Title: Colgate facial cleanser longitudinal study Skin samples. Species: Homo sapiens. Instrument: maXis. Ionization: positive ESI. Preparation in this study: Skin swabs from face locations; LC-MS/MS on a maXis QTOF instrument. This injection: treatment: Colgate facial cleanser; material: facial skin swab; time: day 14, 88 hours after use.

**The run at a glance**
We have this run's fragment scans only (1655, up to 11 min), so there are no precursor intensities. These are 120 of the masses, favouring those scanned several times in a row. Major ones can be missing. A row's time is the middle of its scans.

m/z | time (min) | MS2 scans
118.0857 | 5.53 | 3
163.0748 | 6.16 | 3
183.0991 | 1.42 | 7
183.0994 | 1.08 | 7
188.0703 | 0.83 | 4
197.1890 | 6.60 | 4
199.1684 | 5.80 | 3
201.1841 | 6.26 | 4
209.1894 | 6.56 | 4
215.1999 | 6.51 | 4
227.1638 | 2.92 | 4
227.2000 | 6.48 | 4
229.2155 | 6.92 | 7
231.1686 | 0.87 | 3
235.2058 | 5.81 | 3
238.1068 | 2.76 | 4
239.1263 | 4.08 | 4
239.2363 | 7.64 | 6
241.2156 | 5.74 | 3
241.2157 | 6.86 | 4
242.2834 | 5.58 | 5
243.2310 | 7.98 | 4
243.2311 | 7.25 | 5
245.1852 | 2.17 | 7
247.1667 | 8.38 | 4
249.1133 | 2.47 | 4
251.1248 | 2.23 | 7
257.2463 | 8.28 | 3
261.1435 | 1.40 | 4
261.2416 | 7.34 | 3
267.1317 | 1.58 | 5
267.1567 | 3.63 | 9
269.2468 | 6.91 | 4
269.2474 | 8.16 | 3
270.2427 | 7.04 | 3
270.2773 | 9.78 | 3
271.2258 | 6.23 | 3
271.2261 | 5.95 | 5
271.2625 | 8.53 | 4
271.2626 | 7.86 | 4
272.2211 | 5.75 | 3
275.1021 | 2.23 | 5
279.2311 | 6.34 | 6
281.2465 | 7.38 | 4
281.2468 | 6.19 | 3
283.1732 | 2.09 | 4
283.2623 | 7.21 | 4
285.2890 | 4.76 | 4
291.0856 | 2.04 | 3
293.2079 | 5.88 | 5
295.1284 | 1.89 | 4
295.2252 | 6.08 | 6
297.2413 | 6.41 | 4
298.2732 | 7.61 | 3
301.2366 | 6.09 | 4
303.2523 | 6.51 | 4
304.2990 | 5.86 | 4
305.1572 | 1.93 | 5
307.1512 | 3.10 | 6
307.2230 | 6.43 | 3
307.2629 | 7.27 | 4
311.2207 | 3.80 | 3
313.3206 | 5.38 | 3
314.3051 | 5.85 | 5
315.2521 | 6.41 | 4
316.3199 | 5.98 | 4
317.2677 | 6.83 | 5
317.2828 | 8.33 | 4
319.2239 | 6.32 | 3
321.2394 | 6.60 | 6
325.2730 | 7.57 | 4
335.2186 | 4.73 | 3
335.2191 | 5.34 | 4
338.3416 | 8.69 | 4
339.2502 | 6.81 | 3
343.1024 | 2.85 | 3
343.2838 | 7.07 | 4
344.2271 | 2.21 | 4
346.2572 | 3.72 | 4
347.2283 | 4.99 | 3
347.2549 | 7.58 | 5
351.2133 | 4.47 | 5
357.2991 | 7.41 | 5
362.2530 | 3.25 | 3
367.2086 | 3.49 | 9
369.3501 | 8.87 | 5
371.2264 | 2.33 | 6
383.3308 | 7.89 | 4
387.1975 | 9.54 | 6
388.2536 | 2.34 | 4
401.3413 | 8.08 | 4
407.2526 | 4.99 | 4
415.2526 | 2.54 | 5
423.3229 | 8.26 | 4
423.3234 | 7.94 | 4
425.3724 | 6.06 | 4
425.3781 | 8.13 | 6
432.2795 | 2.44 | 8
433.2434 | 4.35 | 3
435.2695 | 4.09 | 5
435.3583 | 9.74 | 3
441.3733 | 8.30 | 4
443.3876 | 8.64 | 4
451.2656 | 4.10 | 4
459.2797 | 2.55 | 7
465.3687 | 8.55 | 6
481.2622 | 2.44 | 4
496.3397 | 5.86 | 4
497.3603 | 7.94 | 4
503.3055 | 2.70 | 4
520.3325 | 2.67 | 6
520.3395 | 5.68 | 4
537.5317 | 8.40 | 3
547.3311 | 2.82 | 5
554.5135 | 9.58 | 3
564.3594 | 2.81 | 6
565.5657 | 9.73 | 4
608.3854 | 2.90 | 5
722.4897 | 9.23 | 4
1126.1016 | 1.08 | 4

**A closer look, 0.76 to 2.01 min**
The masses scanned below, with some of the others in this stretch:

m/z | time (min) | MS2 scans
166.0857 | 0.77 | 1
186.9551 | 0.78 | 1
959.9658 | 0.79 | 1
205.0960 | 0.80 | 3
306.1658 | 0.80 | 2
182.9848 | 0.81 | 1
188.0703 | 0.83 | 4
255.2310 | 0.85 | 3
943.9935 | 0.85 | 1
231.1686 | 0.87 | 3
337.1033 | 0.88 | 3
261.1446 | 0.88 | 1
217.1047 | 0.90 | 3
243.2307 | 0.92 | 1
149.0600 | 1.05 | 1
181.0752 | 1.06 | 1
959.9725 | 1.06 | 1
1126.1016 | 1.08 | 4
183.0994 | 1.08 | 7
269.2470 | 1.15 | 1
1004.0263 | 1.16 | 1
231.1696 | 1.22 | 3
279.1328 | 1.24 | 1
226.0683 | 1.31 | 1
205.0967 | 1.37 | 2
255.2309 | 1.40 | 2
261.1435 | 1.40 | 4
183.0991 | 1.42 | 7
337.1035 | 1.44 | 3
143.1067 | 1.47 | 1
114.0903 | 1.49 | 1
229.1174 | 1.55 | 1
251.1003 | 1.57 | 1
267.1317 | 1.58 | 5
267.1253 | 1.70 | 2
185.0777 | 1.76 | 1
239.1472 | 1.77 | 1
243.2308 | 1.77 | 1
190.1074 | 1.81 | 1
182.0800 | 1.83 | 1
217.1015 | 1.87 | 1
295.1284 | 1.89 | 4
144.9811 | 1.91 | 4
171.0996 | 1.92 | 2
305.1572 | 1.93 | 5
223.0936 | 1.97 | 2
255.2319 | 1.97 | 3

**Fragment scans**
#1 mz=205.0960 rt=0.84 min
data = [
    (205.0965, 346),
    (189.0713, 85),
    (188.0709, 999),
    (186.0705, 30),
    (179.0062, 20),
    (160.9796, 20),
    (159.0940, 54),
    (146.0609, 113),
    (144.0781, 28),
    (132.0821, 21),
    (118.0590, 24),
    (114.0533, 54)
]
Putatively Tryptophan (C11H12N2O2, [M+H]+): c12ccccc1[nH]cc2CC(N)C(=O)O Could also be O=C(O)CNCc1c[nH]c2ccccc12.
Peak formulas, by exact mass:
  205.0965 = C11H13N2O2+ precursor
  188.0709 = C11H10NO2+ (loss of NH3)
  146.0609 = C9H8NO+ (loss of C2H5NO)

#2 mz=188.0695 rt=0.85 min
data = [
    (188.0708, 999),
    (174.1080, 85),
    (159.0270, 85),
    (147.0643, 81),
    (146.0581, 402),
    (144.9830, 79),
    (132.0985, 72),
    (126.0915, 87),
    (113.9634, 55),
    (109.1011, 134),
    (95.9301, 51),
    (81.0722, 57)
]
Elutes with scan 1, and the two masses fit one molecule, C11H12N2O2, as [M+H]+ there and [M+H-NH3]+ here. That would make the ion C11H10NO2+.

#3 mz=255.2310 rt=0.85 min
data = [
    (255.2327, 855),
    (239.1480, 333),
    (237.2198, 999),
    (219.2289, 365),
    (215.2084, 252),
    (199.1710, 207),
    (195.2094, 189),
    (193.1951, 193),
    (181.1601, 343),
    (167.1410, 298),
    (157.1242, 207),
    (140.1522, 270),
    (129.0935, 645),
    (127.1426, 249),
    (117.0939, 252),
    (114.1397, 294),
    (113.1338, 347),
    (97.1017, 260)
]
A weak lead: FA 16:1, C16H30O2, [M+H]+.

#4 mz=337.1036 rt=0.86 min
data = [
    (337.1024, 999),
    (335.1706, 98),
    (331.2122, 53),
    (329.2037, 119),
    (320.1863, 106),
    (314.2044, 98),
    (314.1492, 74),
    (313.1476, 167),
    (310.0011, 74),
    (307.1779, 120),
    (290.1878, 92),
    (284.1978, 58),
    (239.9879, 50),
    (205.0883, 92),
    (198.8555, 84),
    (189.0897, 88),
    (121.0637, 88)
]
Best ion formula, uncertain: C18H18NaO5+. This ion alone may not settle the call.

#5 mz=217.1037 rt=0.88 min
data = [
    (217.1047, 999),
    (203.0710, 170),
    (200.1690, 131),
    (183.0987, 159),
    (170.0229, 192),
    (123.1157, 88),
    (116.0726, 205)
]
Best ion formula, uncertain: C6H13N6O3+. A better scan would help confirm this.

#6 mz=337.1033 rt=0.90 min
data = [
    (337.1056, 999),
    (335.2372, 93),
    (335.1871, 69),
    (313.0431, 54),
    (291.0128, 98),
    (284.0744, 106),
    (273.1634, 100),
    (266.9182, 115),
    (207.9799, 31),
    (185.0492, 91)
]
Best ion formula, uncertain: C18H18NaO5+. This ion alone may not settle the call.

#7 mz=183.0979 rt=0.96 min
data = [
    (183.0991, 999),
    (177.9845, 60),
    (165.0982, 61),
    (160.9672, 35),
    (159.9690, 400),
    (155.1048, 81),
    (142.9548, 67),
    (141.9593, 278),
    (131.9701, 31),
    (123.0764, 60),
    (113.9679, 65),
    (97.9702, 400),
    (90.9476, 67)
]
Likely inorganic or metal-containing ion. (p = 0.80)

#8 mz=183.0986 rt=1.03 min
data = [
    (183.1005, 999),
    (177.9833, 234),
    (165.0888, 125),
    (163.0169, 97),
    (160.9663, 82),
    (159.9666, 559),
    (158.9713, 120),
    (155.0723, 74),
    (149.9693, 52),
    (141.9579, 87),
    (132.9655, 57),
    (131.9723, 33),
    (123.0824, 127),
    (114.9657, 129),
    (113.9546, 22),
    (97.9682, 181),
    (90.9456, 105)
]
Likely inorganic or metal-containing ion. A better scan would help confirm this. (p = 0.78)

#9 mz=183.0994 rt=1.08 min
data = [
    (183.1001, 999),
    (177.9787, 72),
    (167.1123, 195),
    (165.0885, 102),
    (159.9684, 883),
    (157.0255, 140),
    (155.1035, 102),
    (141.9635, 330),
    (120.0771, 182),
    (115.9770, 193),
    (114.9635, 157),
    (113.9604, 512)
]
Likely inorganic or metal-containing ion. A better scan would help confirm this. (p = 0.61)

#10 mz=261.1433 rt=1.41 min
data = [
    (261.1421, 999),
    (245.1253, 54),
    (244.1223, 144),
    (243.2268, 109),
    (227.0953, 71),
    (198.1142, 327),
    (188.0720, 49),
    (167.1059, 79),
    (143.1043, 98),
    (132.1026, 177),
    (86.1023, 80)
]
Ion formula C11H21N2O5+; adduct and structure open. A better scan would help confirm this.

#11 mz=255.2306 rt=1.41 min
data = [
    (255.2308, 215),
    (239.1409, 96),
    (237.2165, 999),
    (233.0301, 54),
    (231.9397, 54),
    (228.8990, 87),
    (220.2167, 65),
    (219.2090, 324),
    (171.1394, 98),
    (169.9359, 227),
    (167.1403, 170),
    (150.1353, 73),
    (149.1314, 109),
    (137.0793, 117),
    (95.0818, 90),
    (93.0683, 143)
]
Likely formula C16H30O2 ([M+H]+, ion C16H31O2+).

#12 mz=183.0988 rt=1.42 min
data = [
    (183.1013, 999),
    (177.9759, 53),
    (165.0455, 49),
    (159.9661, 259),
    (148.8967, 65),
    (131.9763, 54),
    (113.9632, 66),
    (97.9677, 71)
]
Likely inorganic or metal-containing ion. (p = 0.80)

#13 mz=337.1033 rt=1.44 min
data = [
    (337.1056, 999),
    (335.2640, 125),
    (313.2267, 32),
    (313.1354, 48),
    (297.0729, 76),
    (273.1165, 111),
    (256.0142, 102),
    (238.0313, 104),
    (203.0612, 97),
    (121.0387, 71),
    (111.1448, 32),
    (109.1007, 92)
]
Ion formula C18H18NaO5+; adduct and structure open. This ion alone may not settle the call.

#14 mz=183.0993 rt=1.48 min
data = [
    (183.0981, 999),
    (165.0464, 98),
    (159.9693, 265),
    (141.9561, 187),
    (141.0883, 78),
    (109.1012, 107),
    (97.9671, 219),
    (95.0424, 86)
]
Likely inorganic or metal-containing ion. A better scan would help confirm this. (p = 0.55)

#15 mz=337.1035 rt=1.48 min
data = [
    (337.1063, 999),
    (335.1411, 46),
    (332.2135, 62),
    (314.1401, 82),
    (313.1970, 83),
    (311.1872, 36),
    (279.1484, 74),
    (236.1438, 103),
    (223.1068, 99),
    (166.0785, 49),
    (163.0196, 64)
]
Best ion formula, uncertain: C18H18NaO5+. This ion alone may not settle the call.

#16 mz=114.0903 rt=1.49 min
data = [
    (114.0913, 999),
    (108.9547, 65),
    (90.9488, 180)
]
Best ion formula, uncertain: C6H12NO+. A better scan would help confirm this.

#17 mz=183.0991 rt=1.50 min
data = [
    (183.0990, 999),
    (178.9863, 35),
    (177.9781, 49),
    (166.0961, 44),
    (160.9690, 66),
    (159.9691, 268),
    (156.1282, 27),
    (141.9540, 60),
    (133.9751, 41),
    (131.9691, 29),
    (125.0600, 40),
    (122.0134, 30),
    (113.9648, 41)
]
Likely inorganic or metal-containing ion. (p = 0.80)

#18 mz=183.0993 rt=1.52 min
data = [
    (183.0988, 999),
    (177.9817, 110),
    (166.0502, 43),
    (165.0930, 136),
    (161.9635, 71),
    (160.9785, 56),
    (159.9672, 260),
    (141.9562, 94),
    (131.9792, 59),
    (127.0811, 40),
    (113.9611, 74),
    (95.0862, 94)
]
Likely inorganic or metal-containing ion. A better scan would help confirm this. (p = 0.76)

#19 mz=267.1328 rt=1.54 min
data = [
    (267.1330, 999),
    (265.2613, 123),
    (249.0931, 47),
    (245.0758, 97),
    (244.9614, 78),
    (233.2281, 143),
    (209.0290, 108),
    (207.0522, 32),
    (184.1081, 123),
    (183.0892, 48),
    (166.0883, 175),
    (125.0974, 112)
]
Best ion formula, uncertain: C13H19N2O4+. A better scan would help confirm this.

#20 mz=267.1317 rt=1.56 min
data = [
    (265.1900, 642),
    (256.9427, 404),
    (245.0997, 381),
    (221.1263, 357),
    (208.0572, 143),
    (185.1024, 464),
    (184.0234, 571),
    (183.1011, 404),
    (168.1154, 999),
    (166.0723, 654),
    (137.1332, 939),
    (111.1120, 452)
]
Mass differences fit CH2O2 to 221.1263, C3H9N to 208.0572. Formula candidates: C13H19N2O4+ 0.40. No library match.

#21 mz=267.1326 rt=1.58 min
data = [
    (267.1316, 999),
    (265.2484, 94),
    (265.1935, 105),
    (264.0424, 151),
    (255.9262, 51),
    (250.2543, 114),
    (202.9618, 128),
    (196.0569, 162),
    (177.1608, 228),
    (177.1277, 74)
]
Best ion formula, uncertain: C13H19N2O4+. A better scan would help confirm this.

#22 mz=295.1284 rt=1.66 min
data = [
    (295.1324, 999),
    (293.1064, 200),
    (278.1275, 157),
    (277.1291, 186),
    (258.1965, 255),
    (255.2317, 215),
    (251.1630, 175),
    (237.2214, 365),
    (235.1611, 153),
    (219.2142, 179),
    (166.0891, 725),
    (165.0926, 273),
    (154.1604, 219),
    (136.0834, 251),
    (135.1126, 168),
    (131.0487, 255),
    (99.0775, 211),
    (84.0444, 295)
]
By mass alone: 84.0444 C4H6NO+. Formula: undetermined. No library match.

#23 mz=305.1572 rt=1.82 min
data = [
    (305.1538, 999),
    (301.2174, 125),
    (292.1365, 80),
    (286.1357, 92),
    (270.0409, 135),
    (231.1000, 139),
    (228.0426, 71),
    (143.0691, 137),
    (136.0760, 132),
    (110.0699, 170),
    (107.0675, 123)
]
Best ion formula, uncertain: C12H26NaO7+. This ion alone may not settle the call.

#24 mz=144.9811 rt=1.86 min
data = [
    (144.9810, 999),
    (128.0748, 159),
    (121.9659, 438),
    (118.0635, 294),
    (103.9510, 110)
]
Likely inorganic or metal-containing ion. (p = 0.80)

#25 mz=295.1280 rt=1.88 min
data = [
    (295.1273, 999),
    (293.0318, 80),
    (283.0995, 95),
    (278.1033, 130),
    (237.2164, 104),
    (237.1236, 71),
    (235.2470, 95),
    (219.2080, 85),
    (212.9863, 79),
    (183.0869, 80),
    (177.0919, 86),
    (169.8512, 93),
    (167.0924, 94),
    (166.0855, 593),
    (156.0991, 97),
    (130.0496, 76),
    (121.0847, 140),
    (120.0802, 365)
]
Tentatively Glutamylphenylalanine, NC(CCC(=O)NC(Cc1ccccc1)C(=O)O)C(=O)O (C14H18N2O5, [M+H]+). (p = 0.57). Likely class: Carboxylic acids and derivatives.
Peak formulas, by exact mass:
  295.1273 = C14H19N2O5+ precursor
  278.1033 = C14H16NO5+ (loss of NH3)
  237.1236 = C12H17N2O3+ (loss of C2H2O2)
  177.0919 = C11H13O2+
  167.0924 = C6H15O5+
  166.0855 = C9H12NO2+
  130.0496 = C5H8NO3+
  120.0802 = C8H10N+
Structure candidates for C14H18N2O5 [M+H]+, most likely first:
  Glutamylphenylalanine, NC(CCC(=O)NC(Cc1ccccc1)C(=O)O)C(=O)O, p=57%
  COC(=O)NCCC(=O)NC(Cc1ccccc1)C(=O)O, p=7%
  CC(=O)NC(CO)C(=O)NC(Cc1ccccc1)C(=O)O, p=6%
  something else, p=30%

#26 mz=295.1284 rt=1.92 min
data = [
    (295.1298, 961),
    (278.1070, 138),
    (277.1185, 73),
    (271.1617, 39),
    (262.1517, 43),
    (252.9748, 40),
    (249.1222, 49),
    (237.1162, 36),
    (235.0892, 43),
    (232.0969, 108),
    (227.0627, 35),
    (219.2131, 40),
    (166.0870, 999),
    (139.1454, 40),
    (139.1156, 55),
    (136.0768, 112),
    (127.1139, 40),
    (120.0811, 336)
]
Tentatively Glutamylphenylalanine, NC(CCC(=O)NC(Cc1ccccc1)C(=O)O)C(=O)O (C14H18N2O5, [M+H]+). (p = 0.61). Likely class: Carboxylic acids and derivatives.
Peak formulas, by exact mass:
  295.1298 = C14H19N2O5+ precursor
  277.1185 = C14H17N2O4+ (loss of H2O)
  249.1222 = C13H17N2O3+ (loss of CH2O2)
  232.0969 = C13H14NO3+ (loss of CH5NO2)
  166.0870 = C9H12NO2+
  136.0768 = C8H10NO+
  120.0811 = C8H10N+
Structure candidates for C14H18N2O5 [M+H]+, most likely first:
  Glutamylphenylalanine, NC(CCC(=O)NC(Cc1ccccc1)C(=O)O)C(=O)O, p=61%
  CC(=O)NC(CO)C(=O)NC(Cc1ccccc1)C(=O)O, p=3%
  something else, p=36%

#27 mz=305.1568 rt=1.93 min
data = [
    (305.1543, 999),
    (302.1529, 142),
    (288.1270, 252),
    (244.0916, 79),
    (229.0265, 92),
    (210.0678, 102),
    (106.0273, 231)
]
Ion formula C12H26NaO7+; adduct and structure open. This ion alone may not settle the call.

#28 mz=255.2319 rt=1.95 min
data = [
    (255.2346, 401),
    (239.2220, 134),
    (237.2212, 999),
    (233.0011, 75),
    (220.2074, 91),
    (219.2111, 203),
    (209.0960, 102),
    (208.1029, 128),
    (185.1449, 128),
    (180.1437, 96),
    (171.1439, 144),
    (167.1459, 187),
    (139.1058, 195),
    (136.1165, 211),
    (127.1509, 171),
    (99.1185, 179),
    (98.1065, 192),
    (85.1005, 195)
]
Likely formula C16H30O2 ([M+H]+, ion C16H31O2+).

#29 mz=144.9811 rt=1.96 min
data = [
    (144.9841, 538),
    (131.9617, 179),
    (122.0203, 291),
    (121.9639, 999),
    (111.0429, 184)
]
Likely inorganic or metal-containing ion. A better scan would help confirm this. (p = 0.69)

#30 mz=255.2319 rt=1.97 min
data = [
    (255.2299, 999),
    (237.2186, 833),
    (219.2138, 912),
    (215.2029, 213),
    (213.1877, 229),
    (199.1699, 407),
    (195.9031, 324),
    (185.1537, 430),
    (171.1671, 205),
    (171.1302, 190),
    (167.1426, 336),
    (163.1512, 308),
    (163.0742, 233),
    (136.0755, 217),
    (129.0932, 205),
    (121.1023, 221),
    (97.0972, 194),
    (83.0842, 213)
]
Ion formula C16H31O2+; adduct and structure open.

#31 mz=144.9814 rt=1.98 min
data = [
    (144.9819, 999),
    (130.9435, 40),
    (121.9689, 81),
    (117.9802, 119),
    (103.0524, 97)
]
Best ion formula, uncertain: C2H7ClO3P+.

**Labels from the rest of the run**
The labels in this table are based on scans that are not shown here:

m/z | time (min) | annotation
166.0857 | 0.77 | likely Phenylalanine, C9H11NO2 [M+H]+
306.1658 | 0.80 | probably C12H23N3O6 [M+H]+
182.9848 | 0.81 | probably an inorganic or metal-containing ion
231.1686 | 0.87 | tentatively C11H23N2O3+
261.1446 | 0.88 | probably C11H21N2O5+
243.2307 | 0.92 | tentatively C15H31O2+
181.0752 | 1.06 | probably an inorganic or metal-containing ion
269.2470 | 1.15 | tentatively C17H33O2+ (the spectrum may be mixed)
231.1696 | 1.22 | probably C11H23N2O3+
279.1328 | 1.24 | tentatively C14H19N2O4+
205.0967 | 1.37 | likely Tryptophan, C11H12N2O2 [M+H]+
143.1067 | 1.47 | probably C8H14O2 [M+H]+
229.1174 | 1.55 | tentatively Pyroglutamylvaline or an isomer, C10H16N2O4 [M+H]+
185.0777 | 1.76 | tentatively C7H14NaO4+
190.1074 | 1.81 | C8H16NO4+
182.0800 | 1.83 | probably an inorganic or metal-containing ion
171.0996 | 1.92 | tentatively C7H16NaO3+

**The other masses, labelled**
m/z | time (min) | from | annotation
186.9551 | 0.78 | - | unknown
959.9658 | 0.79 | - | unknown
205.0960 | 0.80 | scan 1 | putatively Tryptophan or an isomer, C11H12N2O2 [M+H]+
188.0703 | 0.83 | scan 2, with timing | probably [M+H-NH3]+ of the molecule that gives 205.0960 (putatively Tryptophan or an isomer)
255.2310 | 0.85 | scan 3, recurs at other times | tentatively FA 16:1, C16H30O2 [M+H]+ (perhaps background, or a peak's tail)
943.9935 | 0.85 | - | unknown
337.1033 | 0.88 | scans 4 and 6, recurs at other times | tentatively C18H18NaO5+ (perhaps background, or a peak's tail)
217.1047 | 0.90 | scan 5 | tentatively C6H13N6O3+
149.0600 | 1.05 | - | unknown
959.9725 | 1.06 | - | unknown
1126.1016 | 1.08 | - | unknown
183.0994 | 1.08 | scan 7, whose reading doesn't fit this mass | unknown
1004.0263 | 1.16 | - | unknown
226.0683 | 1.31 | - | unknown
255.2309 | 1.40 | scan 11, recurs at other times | probably C16H30O2 [M+H]+ (perhaps background, or a peak's tail)
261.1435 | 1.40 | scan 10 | probably C11H21N2O5+
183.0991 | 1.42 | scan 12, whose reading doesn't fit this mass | unknown
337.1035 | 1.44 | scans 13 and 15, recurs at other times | probably C18H18NaO5+ (perhaps background, or a peak's tail)
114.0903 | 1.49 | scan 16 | tentatively C6H12NO+
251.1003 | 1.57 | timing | probably [M+Na]+ of the molecule that gives 229.1174 (tentatively Pyroglutamylvaline or an isomer)
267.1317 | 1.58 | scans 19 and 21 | tentatively C13H19N2O4+
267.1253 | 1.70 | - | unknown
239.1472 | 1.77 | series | likely an ethoxylated polymer, one of a series 44.026 Da apart in neutral mass
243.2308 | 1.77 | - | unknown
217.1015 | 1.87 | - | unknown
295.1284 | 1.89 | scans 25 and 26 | tentatively Glutamylphenylalanine, C14H18N2O5 [M+H]+
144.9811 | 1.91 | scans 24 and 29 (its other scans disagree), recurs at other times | probably an inorganic or metal-containing ion (perhaps background, or a peak's tail)
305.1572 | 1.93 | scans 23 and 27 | tentatively C12H26NaO7+
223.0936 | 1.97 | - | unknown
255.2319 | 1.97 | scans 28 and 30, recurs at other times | probably C16H30O2 [M+H]+ (perhaps background, or a peak's tail)

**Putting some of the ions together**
- At 0.80 min, 2 masses probably come from one molecule, putatively Tryptophan or an isomer (C11H12N2O2): 205.0960 [M+H]+ and 188.0703 [M+H-NH3]+.
- At 1.55 min, 2 masses probably come from one molecule, tentatively Pyroglutamylvaline or an isomer (C10H16N2O4): 229.1174 [M+H]+ and 251.1003 [M+Na]+.